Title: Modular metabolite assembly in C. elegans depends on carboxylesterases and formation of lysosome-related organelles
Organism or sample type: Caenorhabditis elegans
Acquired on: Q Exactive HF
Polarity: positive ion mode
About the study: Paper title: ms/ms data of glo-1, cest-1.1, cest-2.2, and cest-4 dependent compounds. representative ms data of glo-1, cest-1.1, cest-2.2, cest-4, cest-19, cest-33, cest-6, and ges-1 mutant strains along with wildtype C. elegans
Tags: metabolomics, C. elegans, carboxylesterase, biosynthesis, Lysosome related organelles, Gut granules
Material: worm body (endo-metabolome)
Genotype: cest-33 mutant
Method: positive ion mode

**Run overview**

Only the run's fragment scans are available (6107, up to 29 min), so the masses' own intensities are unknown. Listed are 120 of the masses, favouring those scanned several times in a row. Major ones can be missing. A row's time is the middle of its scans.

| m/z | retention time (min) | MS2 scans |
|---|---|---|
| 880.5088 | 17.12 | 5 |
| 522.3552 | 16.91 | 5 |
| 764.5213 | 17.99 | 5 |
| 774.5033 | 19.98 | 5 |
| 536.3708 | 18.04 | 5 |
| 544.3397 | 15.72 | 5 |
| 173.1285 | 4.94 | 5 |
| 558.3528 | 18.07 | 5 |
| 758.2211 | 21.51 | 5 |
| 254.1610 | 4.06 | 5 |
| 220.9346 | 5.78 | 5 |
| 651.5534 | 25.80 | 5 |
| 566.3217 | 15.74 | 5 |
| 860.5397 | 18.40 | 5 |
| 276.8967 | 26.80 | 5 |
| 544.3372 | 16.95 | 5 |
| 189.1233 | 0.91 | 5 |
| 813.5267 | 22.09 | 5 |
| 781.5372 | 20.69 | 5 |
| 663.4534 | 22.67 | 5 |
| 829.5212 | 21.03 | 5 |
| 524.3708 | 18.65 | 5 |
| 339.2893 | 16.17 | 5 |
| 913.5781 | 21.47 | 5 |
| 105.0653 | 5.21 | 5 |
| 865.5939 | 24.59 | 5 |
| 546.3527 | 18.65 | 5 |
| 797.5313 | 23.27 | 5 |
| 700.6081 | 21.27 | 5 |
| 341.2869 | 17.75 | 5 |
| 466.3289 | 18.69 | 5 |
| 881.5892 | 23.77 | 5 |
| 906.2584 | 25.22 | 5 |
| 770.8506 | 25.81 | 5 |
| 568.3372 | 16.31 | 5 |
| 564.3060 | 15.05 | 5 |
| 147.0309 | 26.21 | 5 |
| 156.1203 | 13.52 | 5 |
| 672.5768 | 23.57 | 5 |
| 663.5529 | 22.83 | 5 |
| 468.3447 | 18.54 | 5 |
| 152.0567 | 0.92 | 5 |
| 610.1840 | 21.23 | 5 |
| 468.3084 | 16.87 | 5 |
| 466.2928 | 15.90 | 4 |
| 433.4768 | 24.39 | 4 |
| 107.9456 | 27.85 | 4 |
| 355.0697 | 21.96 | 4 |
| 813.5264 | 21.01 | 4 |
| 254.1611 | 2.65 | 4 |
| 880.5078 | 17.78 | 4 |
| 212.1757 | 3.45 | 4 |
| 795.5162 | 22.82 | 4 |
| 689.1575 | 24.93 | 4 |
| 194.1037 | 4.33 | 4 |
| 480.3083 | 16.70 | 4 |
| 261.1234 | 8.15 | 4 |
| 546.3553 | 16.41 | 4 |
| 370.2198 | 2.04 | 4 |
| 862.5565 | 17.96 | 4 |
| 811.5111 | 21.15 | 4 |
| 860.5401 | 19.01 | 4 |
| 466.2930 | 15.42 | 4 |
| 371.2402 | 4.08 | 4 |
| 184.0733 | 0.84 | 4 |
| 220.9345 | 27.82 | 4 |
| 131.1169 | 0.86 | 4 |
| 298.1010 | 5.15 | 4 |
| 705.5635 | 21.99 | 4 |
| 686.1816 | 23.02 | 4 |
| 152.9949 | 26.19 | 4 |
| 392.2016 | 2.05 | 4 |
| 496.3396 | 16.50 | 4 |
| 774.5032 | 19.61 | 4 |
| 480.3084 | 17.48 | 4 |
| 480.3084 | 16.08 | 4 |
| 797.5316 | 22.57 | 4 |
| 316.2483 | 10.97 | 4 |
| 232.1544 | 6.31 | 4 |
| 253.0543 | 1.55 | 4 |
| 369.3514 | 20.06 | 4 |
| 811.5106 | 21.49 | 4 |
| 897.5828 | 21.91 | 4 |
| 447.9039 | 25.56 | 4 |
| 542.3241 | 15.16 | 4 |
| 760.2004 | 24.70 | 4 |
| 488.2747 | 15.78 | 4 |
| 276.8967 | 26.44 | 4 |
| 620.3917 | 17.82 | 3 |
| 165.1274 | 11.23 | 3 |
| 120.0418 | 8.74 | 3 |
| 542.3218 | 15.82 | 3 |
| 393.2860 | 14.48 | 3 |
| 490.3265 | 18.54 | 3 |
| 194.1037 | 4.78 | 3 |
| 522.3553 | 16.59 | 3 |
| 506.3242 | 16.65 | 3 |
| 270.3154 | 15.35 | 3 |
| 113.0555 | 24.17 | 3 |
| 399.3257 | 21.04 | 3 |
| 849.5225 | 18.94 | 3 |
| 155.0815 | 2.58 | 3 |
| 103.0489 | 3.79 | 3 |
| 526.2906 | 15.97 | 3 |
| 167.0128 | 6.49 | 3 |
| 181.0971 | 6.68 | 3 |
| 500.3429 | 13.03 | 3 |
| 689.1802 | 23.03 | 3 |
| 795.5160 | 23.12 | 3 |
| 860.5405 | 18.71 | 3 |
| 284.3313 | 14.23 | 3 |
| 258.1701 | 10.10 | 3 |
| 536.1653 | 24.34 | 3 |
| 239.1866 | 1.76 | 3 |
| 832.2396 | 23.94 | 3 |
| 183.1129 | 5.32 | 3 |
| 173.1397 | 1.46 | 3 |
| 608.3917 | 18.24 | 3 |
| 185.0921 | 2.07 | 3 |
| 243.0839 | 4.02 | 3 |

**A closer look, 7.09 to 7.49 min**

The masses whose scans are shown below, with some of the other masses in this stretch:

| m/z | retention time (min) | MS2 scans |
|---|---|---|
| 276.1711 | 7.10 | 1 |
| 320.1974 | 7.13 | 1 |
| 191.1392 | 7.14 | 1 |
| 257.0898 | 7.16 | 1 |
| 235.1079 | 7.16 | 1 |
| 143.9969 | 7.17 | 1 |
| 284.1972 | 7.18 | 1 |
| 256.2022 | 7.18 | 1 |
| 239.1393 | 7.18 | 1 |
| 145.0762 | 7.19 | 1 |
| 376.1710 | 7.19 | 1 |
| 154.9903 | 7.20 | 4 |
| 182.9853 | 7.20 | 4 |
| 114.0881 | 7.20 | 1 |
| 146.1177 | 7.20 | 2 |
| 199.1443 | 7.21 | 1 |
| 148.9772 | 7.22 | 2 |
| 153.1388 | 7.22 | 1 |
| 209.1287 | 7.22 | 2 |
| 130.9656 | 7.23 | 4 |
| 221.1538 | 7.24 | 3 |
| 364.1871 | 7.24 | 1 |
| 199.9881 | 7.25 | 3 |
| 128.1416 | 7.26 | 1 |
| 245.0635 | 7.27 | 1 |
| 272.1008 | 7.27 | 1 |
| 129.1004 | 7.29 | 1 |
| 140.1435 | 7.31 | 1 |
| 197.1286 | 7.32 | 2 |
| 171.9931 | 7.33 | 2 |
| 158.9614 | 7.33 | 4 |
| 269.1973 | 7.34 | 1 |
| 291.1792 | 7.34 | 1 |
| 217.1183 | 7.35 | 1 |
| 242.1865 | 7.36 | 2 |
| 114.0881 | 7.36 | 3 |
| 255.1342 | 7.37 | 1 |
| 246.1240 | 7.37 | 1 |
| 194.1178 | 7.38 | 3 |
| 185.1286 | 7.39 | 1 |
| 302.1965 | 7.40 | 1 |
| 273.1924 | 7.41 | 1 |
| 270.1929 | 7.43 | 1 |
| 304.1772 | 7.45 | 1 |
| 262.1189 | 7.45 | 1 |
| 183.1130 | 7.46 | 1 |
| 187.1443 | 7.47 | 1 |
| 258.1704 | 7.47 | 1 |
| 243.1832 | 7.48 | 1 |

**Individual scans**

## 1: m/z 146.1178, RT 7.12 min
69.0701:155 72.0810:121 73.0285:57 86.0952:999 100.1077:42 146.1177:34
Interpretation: The ion is C7H16NO2+. Likely class: Carboxylic acids and derivatives. This scan alone may not settle the call.
Assigned peaks: 146.1177 precursor; 86.0952 C5H12N+ loss of C2H4O2; 73.0285 C3H5O2+ loss of C4H11N; 72.0810 C4H10N+ loss of C3H6O2; 69.0701 C5H9+ loss of C2H7NO2

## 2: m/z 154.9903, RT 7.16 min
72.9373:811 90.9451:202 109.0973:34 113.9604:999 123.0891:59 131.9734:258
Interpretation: Reads as inorganic or metal-containing ion.

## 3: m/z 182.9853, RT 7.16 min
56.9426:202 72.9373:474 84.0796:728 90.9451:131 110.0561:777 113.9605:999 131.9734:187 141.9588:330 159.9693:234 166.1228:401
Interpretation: Reads as inorganic or metal-containing ion. This scan alone may not settle the call.

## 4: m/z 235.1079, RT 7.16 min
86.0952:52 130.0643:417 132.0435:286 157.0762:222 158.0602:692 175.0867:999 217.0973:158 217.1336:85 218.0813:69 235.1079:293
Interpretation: Tentative composition C12H15N2O3+. This ion alone may not settle the call.
Assigned peaks: 235.1079 precursor; 158.0602 C10H8NO+ loss of C2H7NO2; 157.0762 C10H9N2+ loss of C2H6O3; 132.0435 C8H6NO+; 130.0643 C9H8N+

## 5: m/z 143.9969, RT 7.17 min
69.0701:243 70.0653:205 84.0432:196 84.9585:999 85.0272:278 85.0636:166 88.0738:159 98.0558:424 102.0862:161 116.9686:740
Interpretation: Reads as inorganic or metal-containing ion. This scan alone may not settle the call.

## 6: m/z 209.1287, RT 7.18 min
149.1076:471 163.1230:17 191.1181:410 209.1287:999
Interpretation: Tentative composition C11H17N2O2+. This scan alone may not settle the call.
Assigned peaks: 209.1287 precursor; 149.1076 C9H13N2+ loss of C2H4O2

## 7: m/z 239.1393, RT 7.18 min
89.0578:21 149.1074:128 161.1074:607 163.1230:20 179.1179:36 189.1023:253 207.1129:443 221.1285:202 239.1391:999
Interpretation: Mass differences fit H2O to 221.1285, CH4O to 207.1129.

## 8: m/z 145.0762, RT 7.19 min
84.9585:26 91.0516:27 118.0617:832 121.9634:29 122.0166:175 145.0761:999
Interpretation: Tentative composition C9H9N2+. This spectrum alone may not be enough to confirm it. Some main peaks are unassigned, so the spectrum may be mixed.

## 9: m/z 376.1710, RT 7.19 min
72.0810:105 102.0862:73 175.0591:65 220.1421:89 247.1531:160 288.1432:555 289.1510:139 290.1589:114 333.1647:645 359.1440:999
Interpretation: The ion is best explained as C15H26N3O8+.
Assigned peaks: 359.1440 C15H23N2O8+ loss of NH3; 333.1647 C14H25N2O7+ loss of HNCO; 290.1589 C13H24NO6+ loss of C2H2N2O2; 288.1432 C13H22NO6+ loss of C2H4N2O2; 247.1531 C12H23O5+; 175.0591 C7H11O5+; 72.0810 C4H10N+

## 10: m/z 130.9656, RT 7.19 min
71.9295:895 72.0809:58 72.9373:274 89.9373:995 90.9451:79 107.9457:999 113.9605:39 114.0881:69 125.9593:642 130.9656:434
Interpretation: Reads as inorganic or metal-containing ion.

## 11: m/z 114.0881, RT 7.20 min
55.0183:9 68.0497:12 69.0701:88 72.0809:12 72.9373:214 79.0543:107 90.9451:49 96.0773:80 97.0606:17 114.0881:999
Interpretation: Mass differences fit H2O to 96.0773.

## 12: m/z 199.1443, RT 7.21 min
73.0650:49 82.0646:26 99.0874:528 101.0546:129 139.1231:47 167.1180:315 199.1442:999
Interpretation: The ion is C10H19N2O2+. This scan alone may not settle the call.

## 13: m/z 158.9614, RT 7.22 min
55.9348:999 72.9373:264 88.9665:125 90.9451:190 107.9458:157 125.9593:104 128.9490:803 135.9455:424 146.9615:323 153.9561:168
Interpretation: Reads as salt cluster ion.

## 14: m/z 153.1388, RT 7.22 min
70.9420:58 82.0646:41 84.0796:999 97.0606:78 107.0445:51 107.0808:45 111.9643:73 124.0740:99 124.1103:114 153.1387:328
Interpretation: Tentative composition C9H17N2+.
Assigned peaks: 153.1387 precursor; 84.0796 C5H10N+ loss of C4H7N; 82.0646 C5H8N+ loss of C4H9N

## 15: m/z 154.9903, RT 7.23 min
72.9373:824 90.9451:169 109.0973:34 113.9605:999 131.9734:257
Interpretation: Reads as inorganic or metal-containing ion.

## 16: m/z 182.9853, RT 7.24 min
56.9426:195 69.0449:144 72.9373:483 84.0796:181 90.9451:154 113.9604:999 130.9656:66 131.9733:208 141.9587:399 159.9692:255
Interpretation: Reads as inorganic or metal-containing ion.

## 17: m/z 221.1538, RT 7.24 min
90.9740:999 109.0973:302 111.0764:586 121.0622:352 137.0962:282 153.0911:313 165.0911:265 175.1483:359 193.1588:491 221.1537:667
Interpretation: Tentative composition C14H21O2+. This spectrum alone may not be enough to confirm it.

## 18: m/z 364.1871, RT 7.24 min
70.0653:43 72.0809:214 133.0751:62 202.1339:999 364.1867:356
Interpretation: Mass differences fit C6H10O5 to 202.1339. Low-mass fragments fit 133.0751 C8H9N2+. Ranked ion formulas (unconfirmed): C18H26N3O5+ 0.08.

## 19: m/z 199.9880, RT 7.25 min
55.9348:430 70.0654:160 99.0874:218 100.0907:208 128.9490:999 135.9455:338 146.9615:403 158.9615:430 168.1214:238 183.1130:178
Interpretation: Reads as inorganic or metal-containing ion.

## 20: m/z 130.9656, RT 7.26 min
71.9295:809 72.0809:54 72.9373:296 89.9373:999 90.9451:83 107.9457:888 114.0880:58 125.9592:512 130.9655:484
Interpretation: Reads as inorganic or metal-containing ion.

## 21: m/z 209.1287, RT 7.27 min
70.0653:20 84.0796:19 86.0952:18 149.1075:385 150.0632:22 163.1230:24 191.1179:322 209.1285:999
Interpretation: The ion is C11H17N2O2+. This scan alone may not settle the call.
Assigned peaks: 209.1285 precursor; 191.1179 C11H15N2O+ loss of H2O; 163.1230 C10H15N2+ loss of CH2O2; 149.1075 C9H13N2+ loss of C2H4O2; 86.0952 C5H12N+; 84.0796 C5H10N+; 70.0653 C4H8N+

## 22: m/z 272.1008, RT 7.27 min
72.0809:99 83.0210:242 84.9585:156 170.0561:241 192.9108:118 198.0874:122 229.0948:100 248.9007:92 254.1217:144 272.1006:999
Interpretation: The ion is C12H15N3NaO3+. This scan alone may not settle the call.

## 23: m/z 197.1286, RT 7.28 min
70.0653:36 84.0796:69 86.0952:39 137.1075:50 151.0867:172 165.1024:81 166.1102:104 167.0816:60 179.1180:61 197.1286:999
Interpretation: Tentative composition C10H17N2O2+.
Assigned peaks: 197.1286 precursor; 179.1180 C10H15N2O+ loss of H2O; 167.0816 C8H11N2O2+ loss of C2H6; 166.1102 C9H14N2O+•; 165.1024 C9H13N2O+ loss of CH4O; 151.0867 C8H11N2O+ loss of C2H6O; 137.1075 C8H13N2+ loss of C2H4O2; 86.0952 C5H12N+; 84.0796 C5H10N+; 70.0653 C4H8N+

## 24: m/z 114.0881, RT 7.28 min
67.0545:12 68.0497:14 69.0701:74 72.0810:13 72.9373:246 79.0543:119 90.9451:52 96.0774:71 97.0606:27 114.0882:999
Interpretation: Mass differences fit NH3 to 97.0606, H2O to 96.0774.

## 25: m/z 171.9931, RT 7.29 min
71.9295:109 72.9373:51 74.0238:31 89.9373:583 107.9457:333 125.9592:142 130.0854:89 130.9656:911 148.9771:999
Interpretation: Reads as inorganic or metal-containing ion.

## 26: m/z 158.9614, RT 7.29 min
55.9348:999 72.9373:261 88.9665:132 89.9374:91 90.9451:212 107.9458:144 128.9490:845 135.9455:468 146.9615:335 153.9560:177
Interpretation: Reads as salt cluster ion.

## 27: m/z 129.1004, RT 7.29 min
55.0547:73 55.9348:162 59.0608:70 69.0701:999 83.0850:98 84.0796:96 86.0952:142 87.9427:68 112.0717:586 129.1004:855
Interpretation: Mass differences fit HNCO to 86.0952. Low-mass fragments fit 83.0850 C6H11+.

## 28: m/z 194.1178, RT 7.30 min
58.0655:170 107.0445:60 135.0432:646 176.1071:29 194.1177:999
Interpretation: Tentatively (4-carboxyphenyl)methyl-trimethylazanium, C[N+](C)(C)Cc1ccc(C(=O)O)cc1 (C11H16NO2, [M]+).
Ranked candidates for C11H16NO2 [M]+: (4-carboxyphenyl)methyl-trimethylazanium, C[N+](C)(C)Cc1ccc(C(=O)O)cc1, p=0.58; (3-carboxyphenyl)methyl-trimethylazanium, C[N+](C)(C)Cc1cccc(C(=O)O)c1, p=0.06; none of these, p=0.36
Assigned peaks: 194.1177 precursor; 176.1071 C11H14NO+ loss of H2O; 135.0432 C8H7O2+ loss of C3H9N; 58.0655 C3H8N+

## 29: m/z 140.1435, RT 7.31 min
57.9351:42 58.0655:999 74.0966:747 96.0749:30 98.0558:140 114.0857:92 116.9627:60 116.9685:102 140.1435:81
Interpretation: Tentative composition C9H18N+. This ion alone may not settle the call.

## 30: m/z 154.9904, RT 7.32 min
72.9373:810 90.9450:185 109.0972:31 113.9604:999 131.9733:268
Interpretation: Reads as inorganic or metal-containing ion.

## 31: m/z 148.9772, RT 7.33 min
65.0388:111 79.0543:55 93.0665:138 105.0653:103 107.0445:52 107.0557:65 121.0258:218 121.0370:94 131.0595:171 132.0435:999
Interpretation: Reads as iron adduct ion (FeC2H7NO3+). This scan alone may not settle the call.

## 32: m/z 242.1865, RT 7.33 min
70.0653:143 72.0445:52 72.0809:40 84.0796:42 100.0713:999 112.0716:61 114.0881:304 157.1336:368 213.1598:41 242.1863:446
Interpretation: The ion is C12H24N3O2+. This scan alone may not settle the call. Some main peaks are unassigned, so the spectrum may be mixed.

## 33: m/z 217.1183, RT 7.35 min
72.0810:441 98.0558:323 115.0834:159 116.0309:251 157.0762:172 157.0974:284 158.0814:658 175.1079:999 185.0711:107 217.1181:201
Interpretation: Tentative composition C9H17N2O4+. This ion alone may not settle the call.

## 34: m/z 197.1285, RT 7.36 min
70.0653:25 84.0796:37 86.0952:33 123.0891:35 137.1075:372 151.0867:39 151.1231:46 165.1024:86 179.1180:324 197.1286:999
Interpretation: Ion C10H17N2O2+, likely [M+H]+ of C10H16N2O2; structure open.
Assigned peaks: 197.1286 precursor; 179.1180 C10H15N2O+ loss of H2O; 165.1024 C9H13N2O+ loss of CH4O; 151.1231 C9H15N2+ loss of CH2O2; 151.0867 C8H11N2O+ loss of C2H6O; 137.1075 C8H13N2+ loss of C2H4O2; 86.0952 C5H12N+; 84.0796 C5H10N+; 70.0653 C4H8N+

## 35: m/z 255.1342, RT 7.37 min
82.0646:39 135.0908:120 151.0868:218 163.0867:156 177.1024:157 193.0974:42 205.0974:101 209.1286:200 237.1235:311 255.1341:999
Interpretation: Tentative composition C12H19N2O4+. This scan alone may not settle the call.

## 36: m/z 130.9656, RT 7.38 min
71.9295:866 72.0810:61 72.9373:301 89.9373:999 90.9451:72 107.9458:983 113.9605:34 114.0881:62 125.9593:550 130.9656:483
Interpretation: Reads as inorganic or metal-containing ion.

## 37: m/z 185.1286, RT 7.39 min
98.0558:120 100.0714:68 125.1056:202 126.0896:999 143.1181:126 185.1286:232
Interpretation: Tentative composition C9H17N2O2+. This scan alone may not settle the call. Some main peaks are unassigned, so the spectrum may be mixed.

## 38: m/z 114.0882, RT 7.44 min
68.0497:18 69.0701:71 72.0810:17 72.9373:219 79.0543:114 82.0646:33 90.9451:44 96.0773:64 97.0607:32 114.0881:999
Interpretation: Mass differences fit NH3 to 97.0607, H2O to 96.0773.

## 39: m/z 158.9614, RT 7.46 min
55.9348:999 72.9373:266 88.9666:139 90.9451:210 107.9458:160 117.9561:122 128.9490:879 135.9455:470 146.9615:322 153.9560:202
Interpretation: Reads as salt cluster ion.

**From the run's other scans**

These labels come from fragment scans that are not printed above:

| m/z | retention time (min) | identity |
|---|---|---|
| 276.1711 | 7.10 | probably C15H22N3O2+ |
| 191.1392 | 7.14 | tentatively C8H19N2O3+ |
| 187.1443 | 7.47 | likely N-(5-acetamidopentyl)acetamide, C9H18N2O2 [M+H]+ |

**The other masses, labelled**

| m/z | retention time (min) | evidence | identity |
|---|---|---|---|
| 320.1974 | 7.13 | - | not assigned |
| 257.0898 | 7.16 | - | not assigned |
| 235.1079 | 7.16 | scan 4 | tentatively C12H15N2O3+ |
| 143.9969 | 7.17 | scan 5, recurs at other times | probably an inorganic or metal-containing ion (perhaps background, or a peak's tail) |
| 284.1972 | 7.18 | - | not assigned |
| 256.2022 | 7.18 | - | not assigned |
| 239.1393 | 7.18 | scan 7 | not assigned |
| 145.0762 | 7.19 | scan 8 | tentatively C9H9N2+ (the spectrum may be mixed) |
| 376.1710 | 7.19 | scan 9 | C15H26N3O8+ |
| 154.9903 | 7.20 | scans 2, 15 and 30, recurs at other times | probably an inorganic or metal-containing ion (perhaps background, or a peak's tail) |
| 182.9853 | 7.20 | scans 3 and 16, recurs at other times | probably an inorganic or metal-containing ion (perhaps background, or a peak's tail) |
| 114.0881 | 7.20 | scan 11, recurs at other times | not assigned (perhaps background, or a peak's tail) |
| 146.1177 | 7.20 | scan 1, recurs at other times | probably C7H16NO2+ (perhaps background, or a peak's tail) |
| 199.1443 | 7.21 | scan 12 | probably C10H19N2O2+ |
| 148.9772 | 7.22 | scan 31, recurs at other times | probably an iron adduct ion (perhaps background, or a peak's tail) |
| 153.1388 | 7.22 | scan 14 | tentatively C9H17N2+ |
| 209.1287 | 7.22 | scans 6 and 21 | tentatively C11H17N2O2+ |
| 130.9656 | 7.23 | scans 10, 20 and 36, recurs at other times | probably an inorganic or metal-containing ion (perhaps background, or a peak's tail) |
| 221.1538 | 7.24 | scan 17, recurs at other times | tentatively C14H21O2+ (perhaps background, or a peak's tail) |
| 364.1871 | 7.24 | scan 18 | not assigned |
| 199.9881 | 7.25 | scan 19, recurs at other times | probably an inorganic or metal-containing ion (perhaps background, or a peak's tail) |
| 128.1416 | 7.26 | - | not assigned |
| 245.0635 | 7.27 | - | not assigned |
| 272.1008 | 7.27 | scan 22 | probably C12H15N3NaO3+ |
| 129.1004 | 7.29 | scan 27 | not assigned |
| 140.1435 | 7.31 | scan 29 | tentatively C9H18N+ |
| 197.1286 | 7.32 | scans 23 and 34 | probably C10H16N2O2 [M+H]+ |
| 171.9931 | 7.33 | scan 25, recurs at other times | probably an inorganic or metal-containing ion (perhaps background, or a peak's tail) |
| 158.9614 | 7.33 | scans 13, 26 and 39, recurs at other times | probably a salt cluster ion (perhaps background, or a peak's tail) |
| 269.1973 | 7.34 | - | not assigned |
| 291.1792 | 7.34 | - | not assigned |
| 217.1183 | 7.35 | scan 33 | tentatively C9H17N2O4+ |
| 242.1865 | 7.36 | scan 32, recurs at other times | probably C12H24N3O2+ (the spectrum may be mixed) (perhaps background, or a peak's tail) |
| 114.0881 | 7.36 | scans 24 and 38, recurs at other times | not assigned (perhaps background, or a peak's tail) |
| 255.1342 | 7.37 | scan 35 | tentatively C12H19N2O4+ |
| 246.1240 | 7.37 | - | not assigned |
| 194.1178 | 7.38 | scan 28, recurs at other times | tentatively (4-carboxyphenyl)methyl-trimethylazanium, C11H16NO2 [M]+, usually a lab contaminant (perhaps background, or a peak's tail) |
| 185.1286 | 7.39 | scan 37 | tentatively C9H17N2O2+ (the spectrum may be mixed) |
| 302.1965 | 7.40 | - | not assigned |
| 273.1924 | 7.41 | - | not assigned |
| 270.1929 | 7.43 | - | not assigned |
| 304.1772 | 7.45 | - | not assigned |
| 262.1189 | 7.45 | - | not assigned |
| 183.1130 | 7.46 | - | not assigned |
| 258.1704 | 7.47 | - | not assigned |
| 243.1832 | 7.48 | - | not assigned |